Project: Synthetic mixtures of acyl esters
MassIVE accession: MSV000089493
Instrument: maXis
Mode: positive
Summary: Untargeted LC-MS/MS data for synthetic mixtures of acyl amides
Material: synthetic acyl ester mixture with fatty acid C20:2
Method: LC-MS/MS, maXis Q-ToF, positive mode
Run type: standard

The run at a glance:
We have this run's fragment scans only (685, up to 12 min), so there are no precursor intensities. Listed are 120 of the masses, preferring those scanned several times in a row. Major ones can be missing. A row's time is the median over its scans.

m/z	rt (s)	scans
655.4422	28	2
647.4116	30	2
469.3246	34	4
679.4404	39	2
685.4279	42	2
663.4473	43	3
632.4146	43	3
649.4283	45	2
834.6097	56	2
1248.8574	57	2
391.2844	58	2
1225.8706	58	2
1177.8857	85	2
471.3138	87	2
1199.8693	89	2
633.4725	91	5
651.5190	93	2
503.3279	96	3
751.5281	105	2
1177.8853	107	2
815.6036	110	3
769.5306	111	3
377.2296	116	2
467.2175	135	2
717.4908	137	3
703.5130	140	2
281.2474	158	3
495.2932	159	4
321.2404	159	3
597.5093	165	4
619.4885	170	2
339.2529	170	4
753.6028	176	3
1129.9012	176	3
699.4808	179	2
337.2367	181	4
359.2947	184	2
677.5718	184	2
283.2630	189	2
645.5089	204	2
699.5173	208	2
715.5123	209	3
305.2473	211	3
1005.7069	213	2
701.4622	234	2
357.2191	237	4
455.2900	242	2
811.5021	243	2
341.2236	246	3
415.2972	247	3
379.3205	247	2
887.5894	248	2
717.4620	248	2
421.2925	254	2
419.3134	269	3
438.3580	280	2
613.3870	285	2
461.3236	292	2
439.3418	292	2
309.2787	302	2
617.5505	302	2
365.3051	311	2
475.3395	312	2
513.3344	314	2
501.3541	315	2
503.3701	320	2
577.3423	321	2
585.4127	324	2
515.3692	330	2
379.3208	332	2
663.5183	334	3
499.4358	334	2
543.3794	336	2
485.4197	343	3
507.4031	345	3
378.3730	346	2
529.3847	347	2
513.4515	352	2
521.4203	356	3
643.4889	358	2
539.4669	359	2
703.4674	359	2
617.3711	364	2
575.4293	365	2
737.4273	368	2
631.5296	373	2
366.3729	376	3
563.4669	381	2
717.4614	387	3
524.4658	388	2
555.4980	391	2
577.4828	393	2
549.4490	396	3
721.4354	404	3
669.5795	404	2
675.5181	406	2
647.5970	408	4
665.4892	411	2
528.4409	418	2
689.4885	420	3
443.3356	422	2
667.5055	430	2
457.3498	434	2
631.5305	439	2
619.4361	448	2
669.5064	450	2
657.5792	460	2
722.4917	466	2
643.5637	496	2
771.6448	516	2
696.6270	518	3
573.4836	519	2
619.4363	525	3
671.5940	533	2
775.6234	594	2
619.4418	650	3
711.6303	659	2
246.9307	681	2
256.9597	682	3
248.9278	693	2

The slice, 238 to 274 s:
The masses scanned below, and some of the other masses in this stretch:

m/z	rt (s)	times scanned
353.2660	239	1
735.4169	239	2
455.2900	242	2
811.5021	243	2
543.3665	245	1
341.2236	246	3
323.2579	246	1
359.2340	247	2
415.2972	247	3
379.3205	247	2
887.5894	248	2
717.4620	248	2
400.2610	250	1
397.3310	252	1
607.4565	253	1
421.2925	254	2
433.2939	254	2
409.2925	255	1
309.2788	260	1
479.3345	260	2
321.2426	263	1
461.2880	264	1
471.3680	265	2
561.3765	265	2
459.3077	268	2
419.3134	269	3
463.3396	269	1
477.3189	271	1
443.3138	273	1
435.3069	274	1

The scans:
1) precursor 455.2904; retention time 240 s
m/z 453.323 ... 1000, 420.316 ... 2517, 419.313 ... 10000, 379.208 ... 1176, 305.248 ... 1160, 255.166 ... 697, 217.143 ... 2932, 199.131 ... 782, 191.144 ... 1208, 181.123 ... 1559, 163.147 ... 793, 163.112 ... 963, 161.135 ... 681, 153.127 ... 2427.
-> Ion formula probably C24H45ClNaO4+. (p = 0.52).
Peak assignments:
- 153.127 C10H17O+
- 163.112 C11H15O+
- 181.123 C11H17O2+
- 199.131 C9H20NaO3+
- 217.143 C11H21O4+
- 419.313 C24H44NaO4+ loss of HCl

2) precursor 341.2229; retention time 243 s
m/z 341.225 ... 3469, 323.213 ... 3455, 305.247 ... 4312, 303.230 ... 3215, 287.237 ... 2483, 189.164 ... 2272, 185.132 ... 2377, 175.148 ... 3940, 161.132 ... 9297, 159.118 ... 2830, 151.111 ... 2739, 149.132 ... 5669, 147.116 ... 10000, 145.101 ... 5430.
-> Candidate ion formulas, none certain: C21H29N2O2+ 0.91. Top candidate: [M+H]+ of C21H28N2O2. Assuming C21H29N2O2+: fragments: 189.164 C14H21+, 185.132 C14H17+, 175.148 C13H19+, 151.111 C10H15O+, 147.116 C11H15+, 145.101 C11H13+. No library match.

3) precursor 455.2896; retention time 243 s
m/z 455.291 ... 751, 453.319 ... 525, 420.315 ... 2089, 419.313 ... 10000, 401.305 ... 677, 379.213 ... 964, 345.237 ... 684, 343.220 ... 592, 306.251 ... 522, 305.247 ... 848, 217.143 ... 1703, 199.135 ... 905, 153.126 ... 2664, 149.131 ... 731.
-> Losses from the precursor: HCl to 419.313. Formula: undetermined. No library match.

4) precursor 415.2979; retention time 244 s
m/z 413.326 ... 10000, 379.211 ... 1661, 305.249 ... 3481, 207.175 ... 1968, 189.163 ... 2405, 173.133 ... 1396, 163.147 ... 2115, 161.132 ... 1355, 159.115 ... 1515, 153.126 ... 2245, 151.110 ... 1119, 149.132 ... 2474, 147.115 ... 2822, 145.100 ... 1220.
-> Fragments with one fitting formula: 173.133 C13H17+, 145.100 C11H13+. Formula: undetermined. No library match.

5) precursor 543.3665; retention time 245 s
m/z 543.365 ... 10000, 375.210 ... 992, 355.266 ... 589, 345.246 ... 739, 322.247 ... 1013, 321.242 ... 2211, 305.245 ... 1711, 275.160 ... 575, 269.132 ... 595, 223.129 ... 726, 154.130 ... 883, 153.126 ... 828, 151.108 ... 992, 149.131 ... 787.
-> C31H52NaO6+; most likely C31H52O6 as [M+Na]+. No structure assigned. (p = 0.89). Class: Steroids and steroid derivatives. This scan alone may not settle the call.
Ranked candidates for C31H52O6 [M+Na]+:
- CCC(C)(C)C(=O)OC1CCC2(C)C(C1)CC(O)C1C2CC(O)C2(C)C(C(C)CCC(=O)OC)CCC12: 19%
- other: 81%
Peak assignments:
- 151.108 C8H16NaO+
- 223.129 C11H20NaO3+
- 321.242 C20H33O3+
- 543.365 precursor

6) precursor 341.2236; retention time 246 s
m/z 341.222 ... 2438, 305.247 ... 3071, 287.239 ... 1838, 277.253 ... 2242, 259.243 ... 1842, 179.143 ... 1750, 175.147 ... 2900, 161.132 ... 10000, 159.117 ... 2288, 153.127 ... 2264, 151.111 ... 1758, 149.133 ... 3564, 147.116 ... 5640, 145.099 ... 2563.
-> Fragments with one fitting formula: 159.117 C12H15+, 147.116 C11H15+. Candidate ion formulas, none certain: C21H29N2O2+ 0.34; C19H34O3P+ 0.25. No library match.

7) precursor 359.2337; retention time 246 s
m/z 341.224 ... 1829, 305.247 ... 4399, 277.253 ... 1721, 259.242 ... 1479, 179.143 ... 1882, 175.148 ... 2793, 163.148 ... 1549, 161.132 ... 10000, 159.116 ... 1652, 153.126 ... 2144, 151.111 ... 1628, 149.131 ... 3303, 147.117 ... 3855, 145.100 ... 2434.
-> Fragments with one fitting formula: 159.116 C12H15+, 147.117 C11H15+, 145.100 C11H13+. Formula: undetermined. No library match.

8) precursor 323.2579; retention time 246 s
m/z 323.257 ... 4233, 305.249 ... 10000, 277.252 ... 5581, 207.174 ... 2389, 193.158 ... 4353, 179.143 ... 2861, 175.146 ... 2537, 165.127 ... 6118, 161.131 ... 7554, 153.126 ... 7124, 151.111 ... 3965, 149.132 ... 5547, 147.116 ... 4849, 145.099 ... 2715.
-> Composition C20H35O3+; not identified further. (p = 1.00).
Peak assignments:
- 147.116 C11H15+
- 151.111 C10H15O+
- 165.127 C11H17O+
- 179.143 C12H19O+
- 193.158 C13H21O+
- 207.174 C14H23O+
- 277.252 C19H33O+ loss of CH2O2
- 323.257 precursor

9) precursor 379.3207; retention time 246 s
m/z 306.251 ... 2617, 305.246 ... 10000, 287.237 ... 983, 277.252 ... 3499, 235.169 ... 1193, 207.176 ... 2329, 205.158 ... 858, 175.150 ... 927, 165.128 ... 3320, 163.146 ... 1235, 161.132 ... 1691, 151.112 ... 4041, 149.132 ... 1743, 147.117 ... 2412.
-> C24H43O3+; most likely C24H42O3 as [M+H]+. No structure assigned. (p = 0.84).
Peak assignments:
- 147.117 C11H15+
- 151.112 C10H15O+
- 165.128 C11H17O+
- 205.158 C14H21O+
- 235.169 C15H23O2+
- 277.252 C19H33O+

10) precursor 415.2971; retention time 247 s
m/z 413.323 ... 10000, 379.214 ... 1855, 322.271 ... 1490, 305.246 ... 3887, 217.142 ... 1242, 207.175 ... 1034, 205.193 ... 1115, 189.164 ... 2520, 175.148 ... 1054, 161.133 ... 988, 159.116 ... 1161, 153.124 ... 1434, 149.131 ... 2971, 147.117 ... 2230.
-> Fragments with one fitting formula: 159.116 C12H15+, 147.117 C11H15+. Formula: undetermined. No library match.

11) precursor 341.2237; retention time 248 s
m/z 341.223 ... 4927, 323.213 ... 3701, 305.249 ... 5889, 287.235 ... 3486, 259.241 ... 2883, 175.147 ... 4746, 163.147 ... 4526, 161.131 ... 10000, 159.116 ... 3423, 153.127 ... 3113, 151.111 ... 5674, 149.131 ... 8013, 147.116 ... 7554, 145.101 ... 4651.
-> Losses from the precursor: H2O to 323.213. Fragments with one fitting formula: 159.116 C12H15+, 145.101 C11H13+. Formula: undetermined. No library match.

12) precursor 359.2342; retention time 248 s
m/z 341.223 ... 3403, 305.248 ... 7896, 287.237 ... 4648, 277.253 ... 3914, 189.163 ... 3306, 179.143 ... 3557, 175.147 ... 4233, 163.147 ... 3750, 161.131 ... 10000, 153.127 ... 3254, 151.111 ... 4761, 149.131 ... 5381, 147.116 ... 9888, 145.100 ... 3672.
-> Losses from the precursor: H2O to 341.223. Fragments with one fitting formula: 147.116 C11H15+, 145.100 C11H13+. Formula: undetermined. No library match.

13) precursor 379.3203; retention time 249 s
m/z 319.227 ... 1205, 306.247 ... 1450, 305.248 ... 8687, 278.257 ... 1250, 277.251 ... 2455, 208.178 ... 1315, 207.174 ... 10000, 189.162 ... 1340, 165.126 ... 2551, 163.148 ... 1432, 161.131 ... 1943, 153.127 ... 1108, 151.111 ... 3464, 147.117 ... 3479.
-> C24H43O3+; most likely C24H42O3 as [M+H]+. No structure assigned. (p = 0.85).
Peak assignments:
- 147.117 C11H15+
- 151.111 C10H15O+
- 153.127 C10H17O+
- 207.174 C14H23O+
- 277.251 C19H33O+

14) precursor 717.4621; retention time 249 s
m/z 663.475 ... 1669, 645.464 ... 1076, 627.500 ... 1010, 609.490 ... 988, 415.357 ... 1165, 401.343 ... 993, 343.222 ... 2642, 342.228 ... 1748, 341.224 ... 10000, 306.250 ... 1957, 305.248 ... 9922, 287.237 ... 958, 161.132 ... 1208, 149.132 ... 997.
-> Formula: undetermined. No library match.

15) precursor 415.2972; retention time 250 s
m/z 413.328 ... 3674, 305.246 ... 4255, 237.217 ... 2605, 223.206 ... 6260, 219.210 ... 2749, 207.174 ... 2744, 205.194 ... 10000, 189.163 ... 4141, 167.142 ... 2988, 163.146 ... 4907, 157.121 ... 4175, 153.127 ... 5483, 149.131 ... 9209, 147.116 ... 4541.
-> Fragments with one fitting formula: 153.127 C10H17O+, 147.116 C11H15+. Formula: undetermined. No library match.

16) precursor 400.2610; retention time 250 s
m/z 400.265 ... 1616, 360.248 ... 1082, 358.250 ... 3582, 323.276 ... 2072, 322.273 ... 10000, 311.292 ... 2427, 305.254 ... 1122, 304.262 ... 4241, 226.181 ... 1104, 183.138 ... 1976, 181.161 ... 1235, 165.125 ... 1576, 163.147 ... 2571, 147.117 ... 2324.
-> Losses from the precursor: C2H2O to 358.250. Candidate ion formulas, none certain: C21H39NO4P+ 0.62. Assuming C21H39NO4P+: fragments: 358.250 C19H37NO3P+, 304.262 C20H34NO+, 147.117 C11H15+. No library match.

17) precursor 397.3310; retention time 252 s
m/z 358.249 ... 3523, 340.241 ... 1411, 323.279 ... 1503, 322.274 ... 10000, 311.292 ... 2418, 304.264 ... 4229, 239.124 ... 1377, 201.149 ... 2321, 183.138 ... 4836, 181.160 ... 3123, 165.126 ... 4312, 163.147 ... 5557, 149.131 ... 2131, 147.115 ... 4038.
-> Ion formula probably C24H45O4+. Much of the strong signal is not assigned to this ion.

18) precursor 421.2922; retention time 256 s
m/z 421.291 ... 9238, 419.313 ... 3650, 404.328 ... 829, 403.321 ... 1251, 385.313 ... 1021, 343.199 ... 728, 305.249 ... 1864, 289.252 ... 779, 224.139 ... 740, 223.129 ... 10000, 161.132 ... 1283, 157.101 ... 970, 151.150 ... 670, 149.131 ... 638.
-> Losses from the precursor: HCl to 385.313. Fragments with one fitting formula: 157.101 C12H13+. Formula: undetermined. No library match.

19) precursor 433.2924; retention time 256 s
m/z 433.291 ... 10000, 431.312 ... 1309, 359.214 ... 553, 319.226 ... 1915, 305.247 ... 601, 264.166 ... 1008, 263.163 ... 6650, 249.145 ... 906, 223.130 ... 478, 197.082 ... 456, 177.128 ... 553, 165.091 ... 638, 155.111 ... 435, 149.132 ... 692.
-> C24H42NaO5+; most likely C24H42O5 as [M+Na]+. No structure assigned. This scan alone may not settle the call. (p = 0.72).
Peak assignments:
- 165.091 C10H13O2+
- 223.130 C11H20NaO3+
- 249.145 C13H22NaO3+
- 263.163 C16H23O3+
- 319.226 C20H31O3+
- 433.291 precursor

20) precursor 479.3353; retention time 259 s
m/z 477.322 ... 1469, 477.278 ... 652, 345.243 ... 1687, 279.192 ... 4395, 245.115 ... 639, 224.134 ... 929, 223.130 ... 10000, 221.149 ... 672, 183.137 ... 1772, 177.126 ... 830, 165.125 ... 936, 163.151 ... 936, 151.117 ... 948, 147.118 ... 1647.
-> Ion formula probably C26H48NaO6+. This ion alone may not settle the call. (p = 0.61).
Peak assignments:
- 165.125 C9H18NaO+
- 177.126 C12H17O+
- 183.137 C11H19O2+
- 223.130 C11H20NaO3+
- 279.192 C15H28NaO3+

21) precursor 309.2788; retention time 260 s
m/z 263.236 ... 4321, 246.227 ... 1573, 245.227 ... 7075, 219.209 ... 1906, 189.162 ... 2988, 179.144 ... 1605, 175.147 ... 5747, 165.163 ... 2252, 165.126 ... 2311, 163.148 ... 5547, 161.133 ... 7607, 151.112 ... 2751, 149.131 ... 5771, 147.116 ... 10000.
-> A weak lead: FA 18:2 ethyl ester, C20H36O2, [M+H]+. (p = 0.60).
Peak assignments:
- 147.116 C11H15+
- 151.112 C10H15O+
- 165.163 C12H21+
- 179.144 C12H19O+
- 219.209 C16H27+ loss of C4H10O2
- 245.227 C18H29+
- 263.236 C18H31O+ loss of C2H6O

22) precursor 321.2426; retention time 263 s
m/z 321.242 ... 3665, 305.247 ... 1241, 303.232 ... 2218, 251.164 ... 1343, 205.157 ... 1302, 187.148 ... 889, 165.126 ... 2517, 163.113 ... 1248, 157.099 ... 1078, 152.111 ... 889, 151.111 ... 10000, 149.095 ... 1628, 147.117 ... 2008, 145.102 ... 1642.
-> C20H33O3+; most likely C20H32O3 as [M+H]+. No structure assigned. (p = 0.91).
Peak assignments:
- 147.117 C11H15+
- 149.095 C10H13O+
- 151.111 C10H15O+
- 165.126 C11H17O+
- 187.148 C14H19+
- 205.157 C14H21O+
- 251.164 C15H23O3+ loss of C5H10
- 303.232 C20H31O2+ loss of H2O
- 321.242 precursor

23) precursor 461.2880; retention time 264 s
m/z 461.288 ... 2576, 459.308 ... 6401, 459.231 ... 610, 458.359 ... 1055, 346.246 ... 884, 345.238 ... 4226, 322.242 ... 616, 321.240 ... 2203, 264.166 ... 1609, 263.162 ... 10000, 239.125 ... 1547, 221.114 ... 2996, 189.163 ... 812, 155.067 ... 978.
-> Ion formula probably C25H42NaO6+. (p = 0.61).
Peak assignments:
- 155.067 C6H12NaO3+
- 189.163 C14H21+
- 221.114 C11H18NaO3+
- 239.125 C11H20NaO4+
- 263.162 C14H24NaO3+
- 321.240 C18H34NaO3+
- 345.238 C20H34NaO3+
- 461.288 precursor

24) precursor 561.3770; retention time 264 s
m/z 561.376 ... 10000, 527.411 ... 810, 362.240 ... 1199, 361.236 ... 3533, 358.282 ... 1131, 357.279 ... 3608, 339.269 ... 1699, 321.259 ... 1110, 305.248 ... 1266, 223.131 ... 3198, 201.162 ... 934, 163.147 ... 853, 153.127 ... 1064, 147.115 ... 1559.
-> Formula: undetermined. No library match.

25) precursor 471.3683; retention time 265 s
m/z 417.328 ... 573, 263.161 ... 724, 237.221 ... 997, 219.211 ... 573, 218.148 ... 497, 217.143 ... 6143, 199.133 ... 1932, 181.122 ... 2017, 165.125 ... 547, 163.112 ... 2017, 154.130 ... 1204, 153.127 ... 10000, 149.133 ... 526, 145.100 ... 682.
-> C27H51O6+; most likely C27H50O6 as [M+H]+. No structure assigned. (p = 0.93). Class: Fatty Acyls.
Peak assignments:
- 153.127 C10H17O+
- 181.122 C11H17O2+
- 199.133 C11H19O3+
- 217.143 C11H21O4+
- 219.211 C16H27+
- 237.221 C16H29O+

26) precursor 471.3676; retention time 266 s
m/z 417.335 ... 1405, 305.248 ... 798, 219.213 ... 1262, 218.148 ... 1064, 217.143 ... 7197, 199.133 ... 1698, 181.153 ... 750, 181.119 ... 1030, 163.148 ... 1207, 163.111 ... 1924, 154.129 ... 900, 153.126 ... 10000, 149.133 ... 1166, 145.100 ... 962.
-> Losses from the precursor: 3 H2O to 417.335. Fragments with one fitting formula: 145.100 C11H13+. Formula: undetermined. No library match.

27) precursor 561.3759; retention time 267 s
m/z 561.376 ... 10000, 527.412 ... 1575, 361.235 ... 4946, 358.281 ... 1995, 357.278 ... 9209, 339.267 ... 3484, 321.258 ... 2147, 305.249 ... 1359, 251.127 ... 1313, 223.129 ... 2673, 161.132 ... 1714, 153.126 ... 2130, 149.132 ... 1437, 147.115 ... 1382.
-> Formula: undetermined. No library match.

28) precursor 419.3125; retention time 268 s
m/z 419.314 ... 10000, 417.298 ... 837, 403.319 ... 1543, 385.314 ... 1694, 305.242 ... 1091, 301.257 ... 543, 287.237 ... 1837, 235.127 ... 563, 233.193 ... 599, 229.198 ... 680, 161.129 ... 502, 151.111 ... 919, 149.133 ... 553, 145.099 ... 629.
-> Formula: undetermined. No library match.

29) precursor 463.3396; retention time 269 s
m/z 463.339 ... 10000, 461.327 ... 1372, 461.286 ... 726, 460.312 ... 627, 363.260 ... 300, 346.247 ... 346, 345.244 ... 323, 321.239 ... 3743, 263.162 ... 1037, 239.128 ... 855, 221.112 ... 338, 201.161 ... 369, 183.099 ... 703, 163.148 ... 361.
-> Ion formula probably C26H48NaO5+. This scan alone may not settle the call. (p = 0.78).
Peak assignments:
- 183.099 C8H16NaO3+
- 239.128 C13H19O4+
- 263.162 C14H24NaO3+
- 321.239 C18H34NaO3+
- 463.339 precursor

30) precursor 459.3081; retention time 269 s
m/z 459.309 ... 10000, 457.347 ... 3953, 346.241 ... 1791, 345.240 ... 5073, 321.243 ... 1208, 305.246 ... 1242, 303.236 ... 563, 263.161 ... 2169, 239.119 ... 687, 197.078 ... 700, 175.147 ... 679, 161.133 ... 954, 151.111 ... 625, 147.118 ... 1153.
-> Ion formula probably C28H43O5+. This scan alone may not settle the call.

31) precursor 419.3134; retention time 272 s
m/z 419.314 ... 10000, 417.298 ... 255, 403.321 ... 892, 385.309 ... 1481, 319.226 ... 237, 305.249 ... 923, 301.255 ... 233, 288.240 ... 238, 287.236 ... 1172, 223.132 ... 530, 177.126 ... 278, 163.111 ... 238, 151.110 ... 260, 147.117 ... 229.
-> Fragments with one fitting formula: 147.117 C11H15+. Formula: undetermined. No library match.

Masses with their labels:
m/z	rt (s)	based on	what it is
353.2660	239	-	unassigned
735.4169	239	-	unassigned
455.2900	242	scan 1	tentatively C24H45ClNaO4+
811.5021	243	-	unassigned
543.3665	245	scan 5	probably C31H52O6 [M+Na]+
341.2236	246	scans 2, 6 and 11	unassigned
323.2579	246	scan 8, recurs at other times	C20H35O3+ (perhaps background, or a peak's tail)
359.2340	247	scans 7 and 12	unassigned
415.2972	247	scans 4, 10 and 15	unassigned
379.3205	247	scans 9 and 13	probably C24H42O3 [M+H]+
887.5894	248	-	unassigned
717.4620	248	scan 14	unassigned
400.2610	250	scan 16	unassigned
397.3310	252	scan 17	tentatively C24H45O4+ (the spectrum may be mixed)
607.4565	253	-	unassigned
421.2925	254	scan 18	unassigned
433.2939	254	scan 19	probably C24H42O5 [M+Na]+
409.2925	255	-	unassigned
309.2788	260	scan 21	tentatively FA 18:2 ethyl ester, C20H36O2 [M+H]+
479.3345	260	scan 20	tentatively C26H48NaO6+
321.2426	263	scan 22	probably C20H32O3 [M+H]+
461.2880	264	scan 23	tentatively C25H42NaO6+
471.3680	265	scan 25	probably C27H50O6 [M+H]+
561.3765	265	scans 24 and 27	unassigned
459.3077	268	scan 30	tentatively C28H43O5+
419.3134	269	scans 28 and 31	unassigned
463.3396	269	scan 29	tentatively C26H48NaO5+
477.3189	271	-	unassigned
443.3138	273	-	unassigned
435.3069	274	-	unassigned